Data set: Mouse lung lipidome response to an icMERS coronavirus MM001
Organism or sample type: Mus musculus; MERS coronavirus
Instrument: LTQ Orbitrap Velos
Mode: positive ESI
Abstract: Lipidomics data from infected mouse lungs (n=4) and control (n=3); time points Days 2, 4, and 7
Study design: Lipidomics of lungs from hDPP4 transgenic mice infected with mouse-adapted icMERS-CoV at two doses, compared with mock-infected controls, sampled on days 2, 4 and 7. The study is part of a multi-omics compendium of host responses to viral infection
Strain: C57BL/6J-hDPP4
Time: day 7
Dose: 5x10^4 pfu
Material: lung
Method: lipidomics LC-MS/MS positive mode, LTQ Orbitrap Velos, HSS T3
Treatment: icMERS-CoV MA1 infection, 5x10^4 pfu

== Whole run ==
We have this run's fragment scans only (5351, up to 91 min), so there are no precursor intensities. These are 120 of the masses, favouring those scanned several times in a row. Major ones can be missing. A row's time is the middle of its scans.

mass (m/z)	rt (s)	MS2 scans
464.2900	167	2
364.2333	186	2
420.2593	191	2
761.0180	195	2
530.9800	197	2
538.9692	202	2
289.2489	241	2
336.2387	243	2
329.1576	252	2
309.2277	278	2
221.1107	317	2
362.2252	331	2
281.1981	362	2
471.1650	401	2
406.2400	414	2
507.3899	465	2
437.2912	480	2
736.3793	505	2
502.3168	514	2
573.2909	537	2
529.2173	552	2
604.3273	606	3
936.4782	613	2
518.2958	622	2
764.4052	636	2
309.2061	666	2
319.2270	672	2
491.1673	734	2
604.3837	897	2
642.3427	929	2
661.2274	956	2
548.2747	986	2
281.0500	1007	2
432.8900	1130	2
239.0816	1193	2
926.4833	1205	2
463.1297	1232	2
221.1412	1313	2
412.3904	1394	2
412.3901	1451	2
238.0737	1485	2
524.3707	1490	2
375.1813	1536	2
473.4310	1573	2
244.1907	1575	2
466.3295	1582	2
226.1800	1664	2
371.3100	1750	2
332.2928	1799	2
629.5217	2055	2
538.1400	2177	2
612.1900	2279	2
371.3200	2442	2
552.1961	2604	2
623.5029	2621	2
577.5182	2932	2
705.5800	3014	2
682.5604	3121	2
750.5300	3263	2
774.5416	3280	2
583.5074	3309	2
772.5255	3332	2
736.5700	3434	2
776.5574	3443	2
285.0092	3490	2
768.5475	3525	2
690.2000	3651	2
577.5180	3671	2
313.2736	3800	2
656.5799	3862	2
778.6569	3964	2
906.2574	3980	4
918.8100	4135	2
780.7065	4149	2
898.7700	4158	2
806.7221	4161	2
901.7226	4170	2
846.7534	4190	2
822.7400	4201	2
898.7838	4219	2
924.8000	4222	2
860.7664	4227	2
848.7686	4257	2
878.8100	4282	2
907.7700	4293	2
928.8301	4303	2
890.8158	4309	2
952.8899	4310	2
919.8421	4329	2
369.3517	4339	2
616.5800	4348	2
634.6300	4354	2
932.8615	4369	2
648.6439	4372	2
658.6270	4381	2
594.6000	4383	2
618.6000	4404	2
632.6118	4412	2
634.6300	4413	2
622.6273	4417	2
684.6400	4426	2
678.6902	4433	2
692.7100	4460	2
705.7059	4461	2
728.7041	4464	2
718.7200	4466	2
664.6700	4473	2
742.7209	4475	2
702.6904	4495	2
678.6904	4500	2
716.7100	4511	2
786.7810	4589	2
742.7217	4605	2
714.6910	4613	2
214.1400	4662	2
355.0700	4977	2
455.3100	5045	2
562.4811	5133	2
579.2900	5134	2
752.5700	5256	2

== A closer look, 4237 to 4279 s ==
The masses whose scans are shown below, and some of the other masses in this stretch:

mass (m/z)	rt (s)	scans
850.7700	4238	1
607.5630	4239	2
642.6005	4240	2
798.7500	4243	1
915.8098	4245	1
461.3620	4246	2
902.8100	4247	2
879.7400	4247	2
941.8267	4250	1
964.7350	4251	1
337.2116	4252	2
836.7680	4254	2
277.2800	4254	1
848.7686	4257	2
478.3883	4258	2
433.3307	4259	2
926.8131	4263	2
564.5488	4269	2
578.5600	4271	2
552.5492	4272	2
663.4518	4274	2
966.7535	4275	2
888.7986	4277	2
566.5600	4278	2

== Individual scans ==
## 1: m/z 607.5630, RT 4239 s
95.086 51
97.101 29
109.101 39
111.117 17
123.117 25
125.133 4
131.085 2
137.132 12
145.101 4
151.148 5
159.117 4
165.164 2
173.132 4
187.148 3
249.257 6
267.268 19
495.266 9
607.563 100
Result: Composition C39H75O4+; not identified further. Estimated probability 1.00. Class: Glycerolipids.
Peaks: 95.086 C7H11+ | 97.101 C7H13+ | 109.101 C8H13+ | 111.117 C8H15+ | 123.117 C9H15+ | 125.133 C9H17+ | 131.085 C10H11+ | 137.132 C10H17+ | 145.101 C11H13+ | 151.148 C11H19+ | 159.117 C12H15+ | 165.164 C12H21+ | 173.132 C13H17+ | 187.148 C14H19+ | 249.257 C18H33+ | 267.268 C18H35O+ | 607.563 precursor

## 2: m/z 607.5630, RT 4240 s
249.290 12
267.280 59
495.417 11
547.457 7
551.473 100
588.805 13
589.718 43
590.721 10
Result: Composition C39H75O4+; not identified further. This scan alone may not settle the call.

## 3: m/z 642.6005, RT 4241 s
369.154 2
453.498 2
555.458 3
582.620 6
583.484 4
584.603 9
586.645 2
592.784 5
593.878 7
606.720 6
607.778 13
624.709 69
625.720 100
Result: Tentative composition C39H80NO5+. This scan alone may not settle the call.

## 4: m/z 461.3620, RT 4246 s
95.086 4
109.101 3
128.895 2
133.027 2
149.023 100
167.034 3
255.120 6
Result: Ion C29H49O4+, likely [M+H]+ of C29H48O4; structure open. Estimated probability 0.96. Class: Benzene and substituted derivatives.
Peaks: 149.023 C8H5O3+
Ranked candidates for C29H48O4 [M+H]+: 1-O-decyl 2-O-undecyl benzene-1,2-dicarboxylate, CCCCCCCCCCCOC(=O)c1ccccc1C(=O)OCCCCCCCCCC (0.25) | CCCCCCCCCCCCCCOC(=O)c1ccccc1C(=O)OC(C(C)C)C(C)C (0.04) | 2-O-heptan-2-yl 1-O-tetradecyl benzene-1,2-dicarboxylate, CCCCCCCCCCCCCCOC(=O)c1ccccc1C(=O)OC(C)CCCCC (0.03) | 1-O-decyl 2-O-(9-methyldecyl) benzene-1,2-dicarboxylate, CCCCCCCCCCOC(=O)c1ccccc1C(=O)OCCCCCCCCC(C)C (0.03) | other (0.65)

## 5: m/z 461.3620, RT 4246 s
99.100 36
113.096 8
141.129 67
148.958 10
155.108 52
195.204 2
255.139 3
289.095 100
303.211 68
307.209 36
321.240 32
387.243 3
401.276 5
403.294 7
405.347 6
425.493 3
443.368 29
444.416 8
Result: Composition C29H49O4+; not identified further. This scan alone may not settle the call.

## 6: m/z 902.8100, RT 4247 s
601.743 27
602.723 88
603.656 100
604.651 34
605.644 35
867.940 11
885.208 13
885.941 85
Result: Tentative composition C57H108NO6+. This scan alone may not settle the call.

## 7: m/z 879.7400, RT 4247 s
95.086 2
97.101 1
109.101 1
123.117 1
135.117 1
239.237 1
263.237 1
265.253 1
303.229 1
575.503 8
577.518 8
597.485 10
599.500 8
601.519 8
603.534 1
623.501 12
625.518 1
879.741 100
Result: Ion C55H100NaO6+, likely [M+Na]+ of C55H100O6; structure open. Estimated probability 0.99. Class: Glycerolipids.
Peaks: 95.086 C7H11+ | 97.101 C7H13+ | 109.101 C8H13+ | 123.117 C9H15+ | 135.117 C10H15+ | 239.237 C16H31O+ | 263.237 C18H31O+ | 265.253 C18H33O+ | 303.229 C18H32NaO2+ | 623.501 C39H68NaO4+ | 879.741 precursor

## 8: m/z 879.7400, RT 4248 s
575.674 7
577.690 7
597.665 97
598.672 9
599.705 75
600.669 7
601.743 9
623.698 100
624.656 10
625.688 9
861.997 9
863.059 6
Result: Composition C55H100NaO6+; not identified further. This scan alone may not settle the call.

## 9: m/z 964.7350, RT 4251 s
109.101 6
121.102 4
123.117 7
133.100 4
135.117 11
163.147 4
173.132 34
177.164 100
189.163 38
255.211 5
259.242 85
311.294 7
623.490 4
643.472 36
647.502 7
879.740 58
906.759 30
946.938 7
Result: Tentative composition C63H98NO6+. Estimated probability 0.51.
Peaks: 109.101 C8H13+ | 121.102 C9H13+ | 123.117 C9H15+ | 135.117 C10H15+ | 163.147 C12H19+ | 173.132 C13H17+ | 177.164 C13H21+ | 189.163 C14H21+ | 255.211 C19H27+ | 259.242 C19H31+ | 311.294 C20H39O2+ | 643.472 C43H63O4+ | 647.502 C43H67O4+

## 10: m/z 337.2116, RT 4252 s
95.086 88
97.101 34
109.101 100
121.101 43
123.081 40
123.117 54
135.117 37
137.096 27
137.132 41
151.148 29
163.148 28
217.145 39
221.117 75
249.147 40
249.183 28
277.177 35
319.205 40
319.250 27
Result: By mass alone: 163.148 C12H19+, 151.148 C11H19+, 137.132 C10H17+, 135.117 C10H15+, 123.117 C9H15+, 123.081 C8H11O+, 121.101 C9H13+, 109.101 C8H13+, 97.101 C7H13+, 95.086 C7H11+. Tentative formulas, best first: C18H29N2O4+, score 0.25.

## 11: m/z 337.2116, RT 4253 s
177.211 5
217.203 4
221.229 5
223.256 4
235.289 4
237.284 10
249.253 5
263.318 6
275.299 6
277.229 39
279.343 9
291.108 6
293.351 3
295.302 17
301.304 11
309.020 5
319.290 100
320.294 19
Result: Tentative composition C18H29N2O4+. This scan alone may not settle the call. Some main peaks are unassigned, so the spectrum may be mixed.

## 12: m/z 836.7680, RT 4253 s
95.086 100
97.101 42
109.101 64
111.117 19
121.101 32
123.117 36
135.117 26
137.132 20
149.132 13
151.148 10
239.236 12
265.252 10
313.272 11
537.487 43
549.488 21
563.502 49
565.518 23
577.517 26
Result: Lipid: TG 49:1 (C52H98O6, [M+NH4]+).
Peaks: 95.086 C7H11+ | 97.101 C7H13+ | 109.101 C8H13+ | 111.117 C8H15+ | 121.101 C9H13+ | 123.117 C9H15+ | 135.117 C10H15+ | 137.132 C10H17+ | 149.132 C11H17+ | 151.148 C11H19+ | 239.236 C16H31O+ | 265.252 C18H33O+ | 313.272 C19H37O3+ | 537.487 C34H65O4+ | 549.488 C35H65O4+ | 563.502 C36H67O4+ | 565.518 C36H69O4+ | 577.517 C37H69O4+

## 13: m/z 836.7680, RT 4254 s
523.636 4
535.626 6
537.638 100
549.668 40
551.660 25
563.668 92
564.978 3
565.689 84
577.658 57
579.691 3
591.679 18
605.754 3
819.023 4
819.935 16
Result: Tentative composition C52H102NO6+.

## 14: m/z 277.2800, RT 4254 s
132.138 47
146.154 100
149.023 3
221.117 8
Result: No confident match or formula.

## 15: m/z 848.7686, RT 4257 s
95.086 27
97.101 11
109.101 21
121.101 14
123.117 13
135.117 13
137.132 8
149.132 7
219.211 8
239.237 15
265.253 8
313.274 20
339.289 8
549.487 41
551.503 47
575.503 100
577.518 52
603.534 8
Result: [M+NH4]+ of TG 50:2, C53H98O6 (rule-based lipid annotation). Sum composition; the individual chains are not resolved.
Peaks: 95.086 C7H11+ | 97.101 C7H13+ | 109.101 C8H13+ | 121.101 C9H13+ | 123.117 C9H15+ | 135.117 C10H15+ | 137.132 C10H17+ | 149.132 C11H17+ | 219.211 C16H27+ | 239.237 C16H31O+ | 265.253 C18H33O+ | 313.274 C19H37O3+ | 339.289 C21H39O3+ | 549.487 C35H65O4+ | 551.503 C35H67O4+ | 575.503 C37H67O4+ | 577.518 C37H69O4+ | 603.534 C39H71O4+

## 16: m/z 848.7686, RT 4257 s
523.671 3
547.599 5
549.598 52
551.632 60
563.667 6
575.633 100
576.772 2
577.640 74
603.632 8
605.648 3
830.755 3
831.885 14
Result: Composition C53H102NO6+; not identified further. Estimated probability 0.98. Class: Glycerolipids. This scan alone may not settle the call.
Peaks: 549.598 C38H77O+

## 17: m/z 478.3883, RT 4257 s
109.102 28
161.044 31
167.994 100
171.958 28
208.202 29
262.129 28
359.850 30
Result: Tentative composition C29H52NO4+. This scan alone may not settle the call.

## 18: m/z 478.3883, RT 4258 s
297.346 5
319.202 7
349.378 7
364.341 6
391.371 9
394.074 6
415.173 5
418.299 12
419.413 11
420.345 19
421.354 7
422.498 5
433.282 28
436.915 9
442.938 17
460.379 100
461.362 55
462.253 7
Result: Tentative composition C29H52NO4+. Estimated probability 0.89.
Peaks: 420.345 C26H46NO3+ (C3H6O lost) | 460.379 C29H50NO3+ (H2O lost) | 461.362 C29H49O4+ (NH3 lost)

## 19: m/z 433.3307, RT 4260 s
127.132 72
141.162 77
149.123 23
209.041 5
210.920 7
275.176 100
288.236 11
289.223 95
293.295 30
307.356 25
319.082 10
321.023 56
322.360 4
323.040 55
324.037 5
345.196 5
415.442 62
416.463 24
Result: Tentative composition C27H45O4+. Some main peaks are unassigned, so the spectrum may be mixed.

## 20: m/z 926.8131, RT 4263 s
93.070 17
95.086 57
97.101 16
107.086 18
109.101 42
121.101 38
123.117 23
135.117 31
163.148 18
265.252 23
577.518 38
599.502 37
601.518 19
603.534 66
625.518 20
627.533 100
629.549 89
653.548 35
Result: Lipid: TG 56:5 (C59H104O6, [M+NH4]+). Sum composition; the individual chains are not resolved.
Peaks: 93.070 C7H9+ | 95.086 C7H11+ | 97.101 C7H13+ | 107.086 C8H11+ | 109.101 C8H13+ | 121.101 C9H13+ | 123.117 C9H15+ | 135.117 C10H15+ | 163.148 C12H19+ | 265.252 C18H33O+ | 577.518 C37H69O4+ | 599.502 C39H67O4+ | 601.518 C39H69O4+ | 603.534 C39H71O4+ | 625.518 C41H69O4+ | 627.533 C41H71O4+ | 629.549 C41H73O4+ | 653.548 C43H73O4+

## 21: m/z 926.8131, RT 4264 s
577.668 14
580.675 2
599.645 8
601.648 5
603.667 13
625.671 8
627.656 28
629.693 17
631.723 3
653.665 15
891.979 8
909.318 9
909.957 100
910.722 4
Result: Tentative composition C59H108NO6+. Some main peaks are unassigned, so the spectrum may be mixed.

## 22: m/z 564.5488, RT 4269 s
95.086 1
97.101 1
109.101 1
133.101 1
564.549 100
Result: Tentative composition C40H70N+. Estimated probability 0.81.
Peaks: 95.086 C7H11+ | 97.101 C7H13+ | 109.101 C8H13+ | 133.101 C10H13+ | 564.549 precursor

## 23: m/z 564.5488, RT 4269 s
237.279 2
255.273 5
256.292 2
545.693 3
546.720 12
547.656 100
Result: Tentative composition C40H70N+. This scan alone may not settle the call.

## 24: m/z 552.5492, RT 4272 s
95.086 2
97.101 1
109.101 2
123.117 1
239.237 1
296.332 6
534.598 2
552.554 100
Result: By mass alone: 123.117 C9H15+, 109.101 C8H13+, 97.101 C7H13+, 95.086 C7H11+.

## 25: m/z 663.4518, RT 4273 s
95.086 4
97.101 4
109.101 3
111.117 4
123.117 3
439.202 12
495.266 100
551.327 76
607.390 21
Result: Likely Tris(2,4-di-tert-butylphenyl)phosphate, CC(C)(C)c1ccc(OP(=O)(Oc2ccc(C(C)(C)C)cc2C(C)(C)C)Oc2ccc(C(C)(C)C)cc2C(C)(C)C)c(C(C)(C)C)c1 (C42H63O4P, [M+H]+). Estimated probability 0.80. Class: Organic phosphoric acids and derivatives.
Peaks: 95.086 C7H11+ | 439.202 C26H32O4P+ | 495.266 C30H40O4P+ (C12H24 lost) | 551.327 C34H48O4P+ (C8H16 lost) | 607.390 C38H56O4P+ (C4H8 lost)
Ranked candidates for C42H63O4P [M+H]+: Tris(2,4-di-tert-butylphenyl)phosphate, CC(C)(C)c1ccc(OP(=O)(Oc2ccc(C(C)(C)C)cc2C(C)(C)C)Oc2ccc(C(C)(C)C)cc2C(C)(C)C)c(C(C)(C)C)c1 (0.80) | tris(3,5-ditert-butylphenyl) phosphate, CC(C)(C)c1cc(OP(=O)(Oc2cc(C(C)(C)C)cc(C(C)(C)C)c2)Oc2cc(C(C)(C)C)cc(C(C)(C)C)c2)cc(C(C)(C)C)c1 (0.04) | other (0.16)

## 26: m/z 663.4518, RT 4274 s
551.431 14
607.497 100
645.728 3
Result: Composition C42H64O4P+; not identified further. This scan alone may not settle the call. Some main peaks are unassigned, so the spectrum may be mixed.

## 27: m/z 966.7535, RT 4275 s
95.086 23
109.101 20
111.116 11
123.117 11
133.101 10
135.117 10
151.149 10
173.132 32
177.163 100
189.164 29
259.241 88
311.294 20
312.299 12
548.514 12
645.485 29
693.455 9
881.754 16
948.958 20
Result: By mass alone: 173.132 C13H17+, 135.117 C10H15+, 133.101 C10H13+, 123.117 C9H15+, 111.116 C8H15+, 109.101 C8H13+, 95.086 C7H11+.

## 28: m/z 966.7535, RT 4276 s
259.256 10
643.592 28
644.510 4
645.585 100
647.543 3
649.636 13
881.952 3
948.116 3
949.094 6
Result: Tentative composition C63H100NO6+. Estimated probability 0.61.
Peaks: 643.592 C42H77NO3+•

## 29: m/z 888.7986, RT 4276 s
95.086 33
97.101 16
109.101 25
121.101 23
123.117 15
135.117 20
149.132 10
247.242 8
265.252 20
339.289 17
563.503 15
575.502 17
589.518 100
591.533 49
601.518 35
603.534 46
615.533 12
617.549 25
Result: [M+NH4]+ of TG 53:3, C56H102O6 (rule-based lipid annotation).
Peaks: 95.086 C7H11+ | 97.101 C7H13+ | 109.101 C8H13+ | 121.101 C9H13+ | 123.117 C9H15+ | 135.117 C10H15+ | 149.132 C11H17+ | 247.242 C18H31+ | 265.252 C18H33O+ | 339.289 C21H39O3+ | 563.503 C36H67O4+ | 575.502 C37H67O4+ | 589.518 C38H69O4+ | 591.533 C38H71O4+ | 601.518 C39H69O4+ | 603.534 C39H71O4+ | 615.533 C40H71O4+ | 617.549 C40H73O4+

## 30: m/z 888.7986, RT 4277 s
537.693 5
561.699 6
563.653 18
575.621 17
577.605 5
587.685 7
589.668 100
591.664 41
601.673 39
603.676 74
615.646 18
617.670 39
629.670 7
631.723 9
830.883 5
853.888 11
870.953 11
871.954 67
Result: Tentative composition C56H106NO6+.

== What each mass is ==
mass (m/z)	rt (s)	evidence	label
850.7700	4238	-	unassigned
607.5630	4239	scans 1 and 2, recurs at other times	C39H75O4+ (perhaps background, or a peak's tail)
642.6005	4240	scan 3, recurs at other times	tentatively C39H80NO5+ (perhaps background, or a peak's tail)
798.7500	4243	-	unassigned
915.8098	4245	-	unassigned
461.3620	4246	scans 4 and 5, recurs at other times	probably C29H48O4 [M+H]+ (perhaps background, or a peak's tail)
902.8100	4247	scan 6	tentatively C57H108NO6+
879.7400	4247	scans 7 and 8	probably C55H100O6 [M+Na]+
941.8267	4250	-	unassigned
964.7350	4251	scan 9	tentatively C63H98NO6+
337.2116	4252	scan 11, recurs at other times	tentatively C18H29N2O4+ (the spectrum may be mixed) (perhaps background, or a peak's tail)
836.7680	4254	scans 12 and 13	TG 49:1, C52H98O6 [M+NH4]+
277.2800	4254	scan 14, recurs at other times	unassigned (perhaps background, or a peak's tail)
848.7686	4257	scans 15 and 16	TG 50:2, C53H98O6 [M+NH4]+
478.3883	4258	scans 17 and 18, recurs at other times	tentatively C29H52NO4+ (perhaps background, or a peak's tail)
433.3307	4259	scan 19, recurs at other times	tentatively C27H45O4+ (the spectrum may be mixed) (perhaps background, or a peak's tail)
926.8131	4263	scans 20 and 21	TG 56:5, C59H104O6 [M+NH4]+
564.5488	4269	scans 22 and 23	tentatively C40H70N+
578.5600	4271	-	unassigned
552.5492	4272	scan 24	unassigned
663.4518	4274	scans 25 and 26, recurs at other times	likely Tris(2,4-di-tert-butylphenyl)phosphate, C42H63O4P [M+H]+, usually a lab contaminant (perhaps background, or a peak's tail)
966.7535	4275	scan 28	tentatively C63H100NO6+
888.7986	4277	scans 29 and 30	TG 53:3, C56H102O6 [M+NH4]+
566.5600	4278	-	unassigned